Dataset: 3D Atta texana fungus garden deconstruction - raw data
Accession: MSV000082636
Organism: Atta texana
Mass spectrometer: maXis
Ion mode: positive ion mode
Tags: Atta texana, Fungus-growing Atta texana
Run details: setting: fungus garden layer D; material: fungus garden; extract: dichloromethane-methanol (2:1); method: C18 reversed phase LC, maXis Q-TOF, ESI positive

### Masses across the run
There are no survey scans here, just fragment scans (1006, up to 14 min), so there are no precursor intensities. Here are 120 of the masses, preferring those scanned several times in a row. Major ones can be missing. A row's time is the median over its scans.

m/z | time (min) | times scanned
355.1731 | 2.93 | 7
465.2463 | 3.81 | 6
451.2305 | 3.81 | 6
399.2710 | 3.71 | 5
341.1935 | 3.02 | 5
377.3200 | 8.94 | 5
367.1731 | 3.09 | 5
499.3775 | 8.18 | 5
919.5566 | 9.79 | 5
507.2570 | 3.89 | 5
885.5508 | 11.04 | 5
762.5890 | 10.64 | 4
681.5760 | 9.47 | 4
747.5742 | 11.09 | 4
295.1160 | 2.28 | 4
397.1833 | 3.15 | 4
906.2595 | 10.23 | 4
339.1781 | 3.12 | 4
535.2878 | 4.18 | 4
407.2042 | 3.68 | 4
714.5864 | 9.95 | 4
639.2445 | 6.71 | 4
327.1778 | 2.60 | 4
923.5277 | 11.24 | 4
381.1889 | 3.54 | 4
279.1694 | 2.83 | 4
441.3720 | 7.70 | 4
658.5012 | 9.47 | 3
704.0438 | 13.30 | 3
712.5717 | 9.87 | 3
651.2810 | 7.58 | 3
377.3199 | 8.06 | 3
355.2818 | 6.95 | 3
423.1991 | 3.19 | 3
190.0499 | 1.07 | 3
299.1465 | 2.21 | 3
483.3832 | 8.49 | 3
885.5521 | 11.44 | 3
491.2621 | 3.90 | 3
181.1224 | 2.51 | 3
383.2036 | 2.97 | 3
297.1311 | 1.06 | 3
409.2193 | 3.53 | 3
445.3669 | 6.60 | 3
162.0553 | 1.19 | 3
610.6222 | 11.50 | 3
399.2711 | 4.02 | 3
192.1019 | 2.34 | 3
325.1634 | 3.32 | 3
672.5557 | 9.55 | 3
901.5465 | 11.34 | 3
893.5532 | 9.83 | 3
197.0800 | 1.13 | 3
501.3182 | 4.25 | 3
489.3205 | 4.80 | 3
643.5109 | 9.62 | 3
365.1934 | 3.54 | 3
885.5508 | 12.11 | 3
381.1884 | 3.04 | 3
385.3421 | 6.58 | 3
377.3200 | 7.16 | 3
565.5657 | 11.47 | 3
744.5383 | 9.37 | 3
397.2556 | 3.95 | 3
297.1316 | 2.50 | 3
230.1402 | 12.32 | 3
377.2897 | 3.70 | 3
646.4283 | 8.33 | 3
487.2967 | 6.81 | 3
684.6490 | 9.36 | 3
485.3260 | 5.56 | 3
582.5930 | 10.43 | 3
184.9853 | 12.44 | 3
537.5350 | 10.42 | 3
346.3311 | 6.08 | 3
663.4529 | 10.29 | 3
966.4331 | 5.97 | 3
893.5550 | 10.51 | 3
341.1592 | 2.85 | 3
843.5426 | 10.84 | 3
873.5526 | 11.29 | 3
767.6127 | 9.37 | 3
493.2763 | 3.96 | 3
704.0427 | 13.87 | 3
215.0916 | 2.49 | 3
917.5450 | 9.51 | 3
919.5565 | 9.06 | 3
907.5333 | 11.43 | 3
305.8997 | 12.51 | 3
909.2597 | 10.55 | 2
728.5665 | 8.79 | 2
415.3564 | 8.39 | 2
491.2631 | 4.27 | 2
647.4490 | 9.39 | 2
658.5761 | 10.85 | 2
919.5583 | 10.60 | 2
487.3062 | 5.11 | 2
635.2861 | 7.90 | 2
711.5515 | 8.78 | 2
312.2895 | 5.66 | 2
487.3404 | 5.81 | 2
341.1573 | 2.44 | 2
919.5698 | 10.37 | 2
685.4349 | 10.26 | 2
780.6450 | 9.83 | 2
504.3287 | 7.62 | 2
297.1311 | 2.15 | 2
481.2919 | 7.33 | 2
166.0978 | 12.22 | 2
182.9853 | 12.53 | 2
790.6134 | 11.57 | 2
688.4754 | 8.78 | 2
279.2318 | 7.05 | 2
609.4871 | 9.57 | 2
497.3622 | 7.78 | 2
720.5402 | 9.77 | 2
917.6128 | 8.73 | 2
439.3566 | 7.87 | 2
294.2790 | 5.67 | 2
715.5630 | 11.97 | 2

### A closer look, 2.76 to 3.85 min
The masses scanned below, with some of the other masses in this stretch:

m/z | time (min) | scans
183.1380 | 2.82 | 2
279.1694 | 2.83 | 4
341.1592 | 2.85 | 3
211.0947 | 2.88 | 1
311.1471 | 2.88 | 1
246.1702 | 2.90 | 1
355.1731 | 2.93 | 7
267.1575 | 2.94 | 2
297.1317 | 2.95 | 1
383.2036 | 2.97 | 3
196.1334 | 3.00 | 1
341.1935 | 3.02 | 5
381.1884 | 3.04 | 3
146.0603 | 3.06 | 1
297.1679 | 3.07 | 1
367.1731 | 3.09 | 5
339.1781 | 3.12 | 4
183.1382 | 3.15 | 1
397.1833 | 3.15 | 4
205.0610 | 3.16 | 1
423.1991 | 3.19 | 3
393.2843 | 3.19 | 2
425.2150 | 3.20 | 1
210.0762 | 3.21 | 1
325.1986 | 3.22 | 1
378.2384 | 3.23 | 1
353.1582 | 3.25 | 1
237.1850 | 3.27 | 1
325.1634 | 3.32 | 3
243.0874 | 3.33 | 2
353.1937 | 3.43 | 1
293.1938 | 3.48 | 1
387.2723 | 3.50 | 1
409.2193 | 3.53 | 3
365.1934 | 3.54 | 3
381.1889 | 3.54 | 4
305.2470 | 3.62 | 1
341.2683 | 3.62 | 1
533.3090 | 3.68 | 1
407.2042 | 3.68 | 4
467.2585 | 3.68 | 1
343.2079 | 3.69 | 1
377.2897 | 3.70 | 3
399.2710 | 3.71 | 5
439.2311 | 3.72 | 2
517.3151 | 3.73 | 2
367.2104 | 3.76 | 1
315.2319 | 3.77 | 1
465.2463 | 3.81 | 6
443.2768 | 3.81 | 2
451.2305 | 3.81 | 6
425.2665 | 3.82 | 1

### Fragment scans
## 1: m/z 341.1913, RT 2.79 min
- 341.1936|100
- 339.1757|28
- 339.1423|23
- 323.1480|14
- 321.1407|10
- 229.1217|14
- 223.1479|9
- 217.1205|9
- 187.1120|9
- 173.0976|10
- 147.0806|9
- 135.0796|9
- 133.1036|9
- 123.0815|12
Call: No confident formula. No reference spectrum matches.

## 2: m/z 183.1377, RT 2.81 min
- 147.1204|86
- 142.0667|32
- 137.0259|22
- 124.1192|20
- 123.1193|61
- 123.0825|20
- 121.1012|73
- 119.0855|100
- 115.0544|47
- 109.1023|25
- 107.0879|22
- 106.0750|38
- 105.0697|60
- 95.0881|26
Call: Ion formula C11H19O2+; adduct and structure open.

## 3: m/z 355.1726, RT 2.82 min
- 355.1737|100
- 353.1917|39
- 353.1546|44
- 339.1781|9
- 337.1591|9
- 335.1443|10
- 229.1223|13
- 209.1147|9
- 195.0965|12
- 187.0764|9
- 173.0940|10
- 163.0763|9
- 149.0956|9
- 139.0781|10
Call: Losses from the precursor: C6H10O4 to 209.1147. No confident formula. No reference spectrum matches.

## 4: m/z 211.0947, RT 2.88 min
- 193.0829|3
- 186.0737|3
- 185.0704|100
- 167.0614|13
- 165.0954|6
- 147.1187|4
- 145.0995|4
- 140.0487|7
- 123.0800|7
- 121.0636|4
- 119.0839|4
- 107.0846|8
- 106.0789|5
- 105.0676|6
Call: Best ion formula, uncertain: C9H16NaO4+. A better scan would help confirm this. Much of the strong signal is not assigned to this ion.

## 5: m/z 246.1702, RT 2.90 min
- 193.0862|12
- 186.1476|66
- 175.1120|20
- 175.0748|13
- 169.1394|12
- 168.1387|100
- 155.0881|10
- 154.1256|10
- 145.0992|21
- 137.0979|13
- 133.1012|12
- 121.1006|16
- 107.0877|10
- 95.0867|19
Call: Ion formula C12H24NO4+; adduct and structure open.

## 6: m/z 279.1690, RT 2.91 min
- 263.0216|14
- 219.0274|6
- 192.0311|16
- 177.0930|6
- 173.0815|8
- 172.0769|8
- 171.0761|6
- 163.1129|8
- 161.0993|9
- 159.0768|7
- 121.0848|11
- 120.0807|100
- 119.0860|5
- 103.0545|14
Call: Tentatively H-Phe-Leu-OH, CC(C)CC(NC(=O)C(N)Cc1ccccc1)C(=O)O or a related isomer (C15H22N2O3, [M+H]+). Estimated probability 0.58.
Peak assignments: 171.0761 = C7H11N2O3+; 159.0768 = C6H11N2O3+; 120.0807 = C8H10N+; 119.0860 = C9H11+; 103.0545 = C8H7+

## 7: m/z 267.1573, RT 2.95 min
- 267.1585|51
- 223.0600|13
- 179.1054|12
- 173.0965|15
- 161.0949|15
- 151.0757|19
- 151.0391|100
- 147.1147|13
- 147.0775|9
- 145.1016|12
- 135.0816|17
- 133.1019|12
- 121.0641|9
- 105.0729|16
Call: Best ion formula, uncertain: C15H23O4+. A better scan would help confirm this. Estimated probability 0.72.
Peak assignments: 267.1585 = C15H23O4+ (precursor); 173.0965 = C12H13O+; 151.0757 = C9H11O2+; 151.0391 = C8H7O3+; 145.1016 = C11H13+; 133.1019 = C10H13+; 121.0641 = C8H9O+

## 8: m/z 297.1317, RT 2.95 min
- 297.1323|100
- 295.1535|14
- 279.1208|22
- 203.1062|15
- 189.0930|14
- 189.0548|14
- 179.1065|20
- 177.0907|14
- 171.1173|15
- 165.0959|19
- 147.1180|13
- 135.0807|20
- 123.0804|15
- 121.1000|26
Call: Ion formula C15H21O6+; adduct and structure open. A better scan would help confirm this.

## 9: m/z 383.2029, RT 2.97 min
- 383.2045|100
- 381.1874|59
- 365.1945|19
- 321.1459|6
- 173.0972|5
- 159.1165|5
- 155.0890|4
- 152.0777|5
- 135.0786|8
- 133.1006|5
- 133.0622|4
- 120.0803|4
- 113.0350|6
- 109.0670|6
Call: Small ions: 159.1165 C12H15+, 133.1006 C10H13+, 120.0803 C8H10N+. No confident formula. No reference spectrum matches.

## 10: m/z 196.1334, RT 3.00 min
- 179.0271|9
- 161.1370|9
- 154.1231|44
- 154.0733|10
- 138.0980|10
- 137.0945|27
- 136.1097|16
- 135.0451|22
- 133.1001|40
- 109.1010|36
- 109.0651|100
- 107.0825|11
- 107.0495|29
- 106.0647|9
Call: Ion formula C11H18NO2+; adduct and structure open. A better scan would help confirm this. Estimated probability 0.97.
Peak assignments: 154.1231 = C9H16NO+ (C2H2O lost); 133.1001 = C10H13+ (CH5NO2 lost); 109.1010 = C8H13+ (C3H5NO2 lost); 109.0651 = C7H9O+ (C4H9NO lost); 107.0495 = C7H7O+ (C4H11NO lost)

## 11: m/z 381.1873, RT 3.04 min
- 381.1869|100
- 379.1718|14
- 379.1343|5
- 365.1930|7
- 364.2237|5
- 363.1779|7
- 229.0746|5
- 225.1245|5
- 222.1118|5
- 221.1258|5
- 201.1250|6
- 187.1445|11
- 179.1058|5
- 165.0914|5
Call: Best ion formula, uncertain: C18H30NaO7+. A better scan would help confirm this.

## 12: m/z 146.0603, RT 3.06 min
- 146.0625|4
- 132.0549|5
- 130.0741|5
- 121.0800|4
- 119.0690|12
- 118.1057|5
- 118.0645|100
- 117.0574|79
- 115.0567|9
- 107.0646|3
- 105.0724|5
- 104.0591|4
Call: Ion formula C9H8NO+; adduct and structure open. A better scan would help confirm this. Estimated probability 0.96.
Peak assignments: 118.0645 = C8H8N+ (CO lost); 117.0574 = C8H7N+•

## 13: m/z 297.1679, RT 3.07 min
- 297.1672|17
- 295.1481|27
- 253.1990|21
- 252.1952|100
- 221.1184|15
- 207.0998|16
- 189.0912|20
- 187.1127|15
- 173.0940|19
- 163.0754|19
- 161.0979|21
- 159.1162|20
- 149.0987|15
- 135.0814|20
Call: Best ion formula, uncertain: C16H25O5+. A better scan would help confirm this. Much of the strong signal is not assigned to this ion.

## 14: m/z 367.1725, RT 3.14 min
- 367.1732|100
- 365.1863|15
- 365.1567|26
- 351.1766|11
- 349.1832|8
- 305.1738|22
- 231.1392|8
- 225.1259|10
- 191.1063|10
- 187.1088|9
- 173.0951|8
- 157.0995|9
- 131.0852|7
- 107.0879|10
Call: Best ion formula, uncertain: C17H28NaO7+.

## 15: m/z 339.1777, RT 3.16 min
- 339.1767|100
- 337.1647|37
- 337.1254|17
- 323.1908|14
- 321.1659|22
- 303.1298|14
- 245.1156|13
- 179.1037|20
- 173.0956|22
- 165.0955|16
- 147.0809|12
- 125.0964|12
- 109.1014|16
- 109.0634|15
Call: Small ions: 125.0964 C8H13O+, 109.1014 C8H13+. No confident formula. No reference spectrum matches.

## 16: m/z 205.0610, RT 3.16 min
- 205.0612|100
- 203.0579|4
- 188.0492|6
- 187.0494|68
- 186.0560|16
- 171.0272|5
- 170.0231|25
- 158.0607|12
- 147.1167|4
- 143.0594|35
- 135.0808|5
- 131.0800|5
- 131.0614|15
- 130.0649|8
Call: C10H9N2O3+; most likely C10H8N2O3 as [M+H]+. No structure assigned. Estimated probability 0.84.
Peak assignments: 187.0494 = C10H7N2O2+ (H2O lost); 143.0594 = C9H7N2+ (CH2O3 lost); 130.0649 = C9H8N+ (CHNO3 lost)
Possible structures for C10H8N2O3 [M+H]+ (probability): 7-methyl-4-oxo-1H-1,8-naphthyridine-3-carboxylic acid, Cc1ccc2c(O)c(C(=O)O)cnc2n1, p=0.06; Cc1cnc2cc(C(=O)O)c(O)cc2n1 (in silico), p=0.03; 8-amino-4-oxoquinolizine-3-carboxylic acid, Nc1ccn2c(=O)c(C(=O)O)ccc2c1, p=0.03; none of these, p=0.88

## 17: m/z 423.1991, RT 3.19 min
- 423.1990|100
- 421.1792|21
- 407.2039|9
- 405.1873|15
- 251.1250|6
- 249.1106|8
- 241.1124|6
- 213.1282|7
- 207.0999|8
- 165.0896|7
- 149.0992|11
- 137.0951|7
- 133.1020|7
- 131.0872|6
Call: Best ion formula, uncertain: C20H32NaO8+. A better scan would help confirm this.

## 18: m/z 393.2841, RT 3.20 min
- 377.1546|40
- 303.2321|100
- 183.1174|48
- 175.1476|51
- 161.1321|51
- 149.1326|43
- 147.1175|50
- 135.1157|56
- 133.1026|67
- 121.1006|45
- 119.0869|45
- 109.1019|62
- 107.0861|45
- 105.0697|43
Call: Small ions: 161.1321 C12H17+, 149.1326 C11H17+, 147.1175 C11H15+, 121.1006 C9H13+, 109.1019 C8H13+, 107.0861 C8H11+, 105.0697 C8H9+. No confident formula. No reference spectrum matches.

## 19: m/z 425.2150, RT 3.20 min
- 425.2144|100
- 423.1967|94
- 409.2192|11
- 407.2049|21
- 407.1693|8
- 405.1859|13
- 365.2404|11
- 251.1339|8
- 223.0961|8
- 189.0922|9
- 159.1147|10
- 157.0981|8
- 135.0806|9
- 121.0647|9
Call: Losses from the precursor: H2O to 407.2049. Small ions: 135.0806 C9H11O+, 121.0647 C8H9O+. No confident formula. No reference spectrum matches.

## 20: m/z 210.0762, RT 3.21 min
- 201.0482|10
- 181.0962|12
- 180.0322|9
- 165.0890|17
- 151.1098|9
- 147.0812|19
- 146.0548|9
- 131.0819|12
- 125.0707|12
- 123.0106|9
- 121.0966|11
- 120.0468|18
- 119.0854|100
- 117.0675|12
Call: Best ion formula, uncertain: C10H12NO4+.

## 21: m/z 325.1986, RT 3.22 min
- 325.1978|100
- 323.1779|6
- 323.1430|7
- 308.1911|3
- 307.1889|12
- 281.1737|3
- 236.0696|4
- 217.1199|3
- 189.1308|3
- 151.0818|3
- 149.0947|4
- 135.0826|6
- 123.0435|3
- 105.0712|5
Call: Best ion formula, uncertain: C16H30NaO5+. A better scan would help confirm this.

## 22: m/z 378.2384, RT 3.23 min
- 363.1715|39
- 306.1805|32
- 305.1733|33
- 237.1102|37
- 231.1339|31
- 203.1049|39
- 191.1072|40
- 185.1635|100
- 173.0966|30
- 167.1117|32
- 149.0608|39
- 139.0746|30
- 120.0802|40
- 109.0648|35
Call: Ion formula C20H32N3O4+; adduct and structure open. A better scan would help confirm this.

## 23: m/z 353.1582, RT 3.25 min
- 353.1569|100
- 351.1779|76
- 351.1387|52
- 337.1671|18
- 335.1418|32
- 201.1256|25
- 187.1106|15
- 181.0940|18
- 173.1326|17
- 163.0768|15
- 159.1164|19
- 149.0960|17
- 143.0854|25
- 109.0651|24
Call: Small ions: 173.1326 C13H17+, 159.1164 C12H15+, 149.0960 C10H13O+, 143.0854 C11H11+, 109.0651 C7H9O+. No confident formula. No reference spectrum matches.

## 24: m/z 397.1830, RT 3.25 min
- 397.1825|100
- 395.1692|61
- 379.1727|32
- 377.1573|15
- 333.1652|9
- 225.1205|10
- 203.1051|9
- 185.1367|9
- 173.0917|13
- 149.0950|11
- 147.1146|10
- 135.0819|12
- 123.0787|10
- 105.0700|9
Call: Best ion formula, uncertain: C18H30NaO8+. A better scan would help confirm this.

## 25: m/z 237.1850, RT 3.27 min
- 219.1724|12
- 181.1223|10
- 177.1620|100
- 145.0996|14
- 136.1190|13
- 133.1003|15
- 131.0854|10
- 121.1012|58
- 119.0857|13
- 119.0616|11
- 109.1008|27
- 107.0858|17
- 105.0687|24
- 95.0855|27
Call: Ion formula C15H25O2+; adduct and structure open. A better scan would help confirm this.

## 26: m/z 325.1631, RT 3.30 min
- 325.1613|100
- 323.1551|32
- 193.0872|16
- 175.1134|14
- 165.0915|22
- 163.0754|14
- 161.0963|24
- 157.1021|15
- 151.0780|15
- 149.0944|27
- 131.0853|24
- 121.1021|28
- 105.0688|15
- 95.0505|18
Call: Small ions: 165.0915 C10H13O2+, 131.0853 C10H11+. No confident formula. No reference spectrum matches.

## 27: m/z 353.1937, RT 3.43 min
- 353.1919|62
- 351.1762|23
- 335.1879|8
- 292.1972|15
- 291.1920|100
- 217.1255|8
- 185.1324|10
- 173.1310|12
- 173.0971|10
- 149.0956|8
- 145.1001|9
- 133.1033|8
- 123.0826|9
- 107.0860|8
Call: Best ion formula, uncertain: C17H30NaO6+. Estimated probability 0.58.
Peak assignments: 353.1919 = C17H30NaO6+ (precursor); 291.1920 = C16H28NaO3+ (CH2O3 lost); 185.1324 = C14H17+; 149.0956 = C10H13O+; 145.1001 = C11H13+; 107.0860 = C8H11+

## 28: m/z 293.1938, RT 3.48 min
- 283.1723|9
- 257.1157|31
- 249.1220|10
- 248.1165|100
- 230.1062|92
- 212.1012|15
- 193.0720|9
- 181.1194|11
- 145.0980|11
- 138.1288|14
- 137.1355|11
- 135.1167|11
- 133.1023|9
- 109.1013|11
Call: Small ions: 135.1167 C10H15+, 109.1013 C8H13+. No confident formula. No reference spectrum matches.

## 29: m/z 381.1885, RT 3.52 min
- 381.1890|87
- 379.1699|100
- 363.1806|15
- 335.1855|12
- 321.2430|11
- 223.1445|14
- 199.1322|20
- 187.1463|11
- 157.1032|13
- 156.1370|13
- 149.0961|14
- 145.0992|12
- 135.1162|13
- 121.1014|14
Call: Best ion formula, uncertain: C20H29O7+. A better scan would help confirm this.

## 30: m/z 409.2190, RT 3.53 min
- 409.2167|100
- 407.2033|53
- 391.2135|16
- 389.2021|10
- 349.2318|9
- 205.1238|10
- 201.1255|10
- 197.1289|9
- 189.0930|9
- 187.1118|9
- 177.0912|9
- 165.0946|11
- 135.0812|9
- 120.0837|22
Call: No confident formula. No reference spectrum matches.

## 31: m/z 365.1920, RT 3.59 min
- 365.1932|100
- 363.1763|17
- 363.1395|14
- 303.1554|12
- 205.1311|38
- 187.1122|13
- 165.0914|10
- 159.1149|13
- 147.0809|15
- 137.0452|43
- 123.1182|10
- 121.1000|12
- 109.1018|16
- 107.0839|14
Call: Best ion formula, uncertain: C18H30NaO6+. A better scan would help confirm this.

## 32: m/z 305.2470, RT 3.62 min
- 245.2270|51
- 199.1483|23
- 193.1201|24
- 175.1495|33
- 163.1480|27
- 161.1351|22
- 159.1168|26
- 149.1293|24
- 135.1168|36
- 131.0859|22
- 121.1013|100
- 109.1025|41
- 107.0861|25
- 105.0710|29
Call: Ion formula C20H33O2+; adduct and structure open.

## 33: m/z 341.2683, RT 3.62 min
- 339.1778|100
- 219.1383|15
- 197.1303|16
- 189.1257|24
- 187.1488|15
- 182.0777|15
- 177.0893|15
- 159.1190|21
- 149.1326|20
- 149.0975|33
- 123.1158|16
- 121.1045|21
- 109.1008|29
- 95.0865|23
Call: Best ion formula, uncertain: C20H37O4+. Much of the strong signal is not assigned to this ion.

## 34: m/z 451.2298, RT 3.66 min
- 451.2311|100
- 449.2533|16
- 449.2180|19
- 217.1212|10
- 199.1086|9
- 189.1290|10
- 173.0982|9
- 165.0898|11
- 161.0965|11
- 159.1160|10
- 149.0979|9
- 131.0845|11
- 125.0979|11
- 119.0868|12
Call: Best ion formula, uncertain: C24H35O8+. A better scan would help confirm this.

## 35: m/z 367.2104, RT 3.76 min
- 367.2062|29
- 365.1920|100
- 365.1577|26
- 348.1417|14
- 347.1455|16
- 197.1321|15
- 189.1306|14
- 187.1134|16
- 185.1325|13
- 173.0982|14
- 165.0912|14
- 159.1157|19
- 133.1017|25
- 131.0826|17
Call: Best ion formula, uncertain: C20H31O6+. Much of the strong signal is not assigned to this ion.

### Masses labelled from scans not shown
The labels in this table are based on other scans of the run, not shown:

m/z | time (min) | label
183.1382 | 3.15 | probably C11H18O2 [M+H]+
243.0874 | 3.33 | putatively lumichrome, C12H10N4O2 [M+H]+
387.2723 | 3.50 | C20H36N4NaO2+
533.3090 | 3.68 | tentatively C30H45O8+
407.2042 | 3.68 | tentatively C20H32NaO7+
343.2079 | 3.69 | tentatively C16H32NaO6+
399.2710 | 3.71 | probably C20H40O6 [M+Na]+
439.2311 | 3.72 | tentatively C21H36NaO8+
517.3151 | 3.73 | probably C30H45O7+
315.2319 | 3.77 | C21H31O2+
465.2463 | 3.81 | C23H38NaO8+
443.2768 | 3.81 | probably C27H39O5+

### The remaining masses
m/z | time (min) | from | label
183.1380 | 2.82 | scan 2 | probably C11H19O2+
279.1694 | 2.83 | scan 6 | tentatively H-Phe-Leu-OH or an isomer, C15H22N2O3 [M+H]+
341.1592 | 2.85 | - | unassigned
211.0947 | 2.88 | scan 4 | tentatively C9H16NaO4+ (the spectrum may be mixed)
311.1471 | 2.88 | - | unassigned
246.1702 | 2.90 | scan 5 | probably C12H24NO4+
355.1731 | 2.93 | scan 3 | unassigned
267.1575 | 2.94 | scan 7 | tentatively C15H23O4+
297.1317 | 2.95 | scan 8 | probably C15H21O6+
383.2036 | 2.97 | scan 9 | unassigned
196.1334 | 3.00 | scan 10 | probably C11H18NO2+
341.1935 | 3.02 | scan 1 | unassigned
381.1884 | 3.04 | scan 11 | tentatively C18H30NaO7+
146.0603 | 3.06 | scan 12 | probably C9H8NO+
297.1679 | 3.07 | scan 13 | tentatively C16H25O5+ (the spectrum may be mixed)
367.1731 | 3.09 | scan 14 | tentatively C17H28NaO7+
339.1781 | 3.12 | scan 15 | unassigned
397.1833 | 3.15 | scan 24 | tentatively C18H30NaO8+
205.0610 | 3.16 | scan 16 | probably C10H8N2O3 [M+H]+
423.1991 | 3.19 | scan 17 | tentatively C20H32NaO8+
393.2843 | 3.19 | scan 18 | unassigned
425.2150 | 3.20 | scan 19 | unassigned
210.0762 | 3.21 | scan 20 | tentatively C10H12NO4+
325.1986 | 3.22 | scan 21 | tentatively C16H30NaO5+
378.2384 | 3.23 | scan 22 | probably C20H32N3O4+
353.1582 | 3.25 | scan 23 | unassigned
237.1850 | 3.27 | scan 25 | probably C15H25O2+
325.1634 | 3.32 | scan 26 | unassigned
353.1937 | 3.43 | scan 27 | tentatively C17H30NaO6+
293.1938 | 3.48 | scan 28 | unassigned
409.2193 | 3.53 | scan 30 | unassigned
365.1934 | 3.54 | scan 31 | tentatively C18H30NaO6+
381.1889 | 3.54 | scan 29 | tentatively C20H29O7+
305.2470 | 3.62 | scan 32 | probably C20H33O2+
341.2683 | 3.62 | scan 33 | tentatively C20H37O4+ (the spectrum may be mixed)
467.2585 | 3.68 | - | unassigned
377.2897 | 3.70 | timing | probably [M+H]+ of the molecule that gives 399.2710 (C20H40O6)
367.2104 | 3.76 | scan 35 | tentatively C20H31O6+ (the spectrum may be mixed)
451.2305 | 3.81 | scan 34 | tentatively C24H35O8+
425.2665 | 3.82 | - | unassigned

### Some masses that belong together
- At 3.71 min, 2 masses probably come from one molecule, C20H40O6: 399.2710 [M+Na]+ and 377.2897 [M+H]+.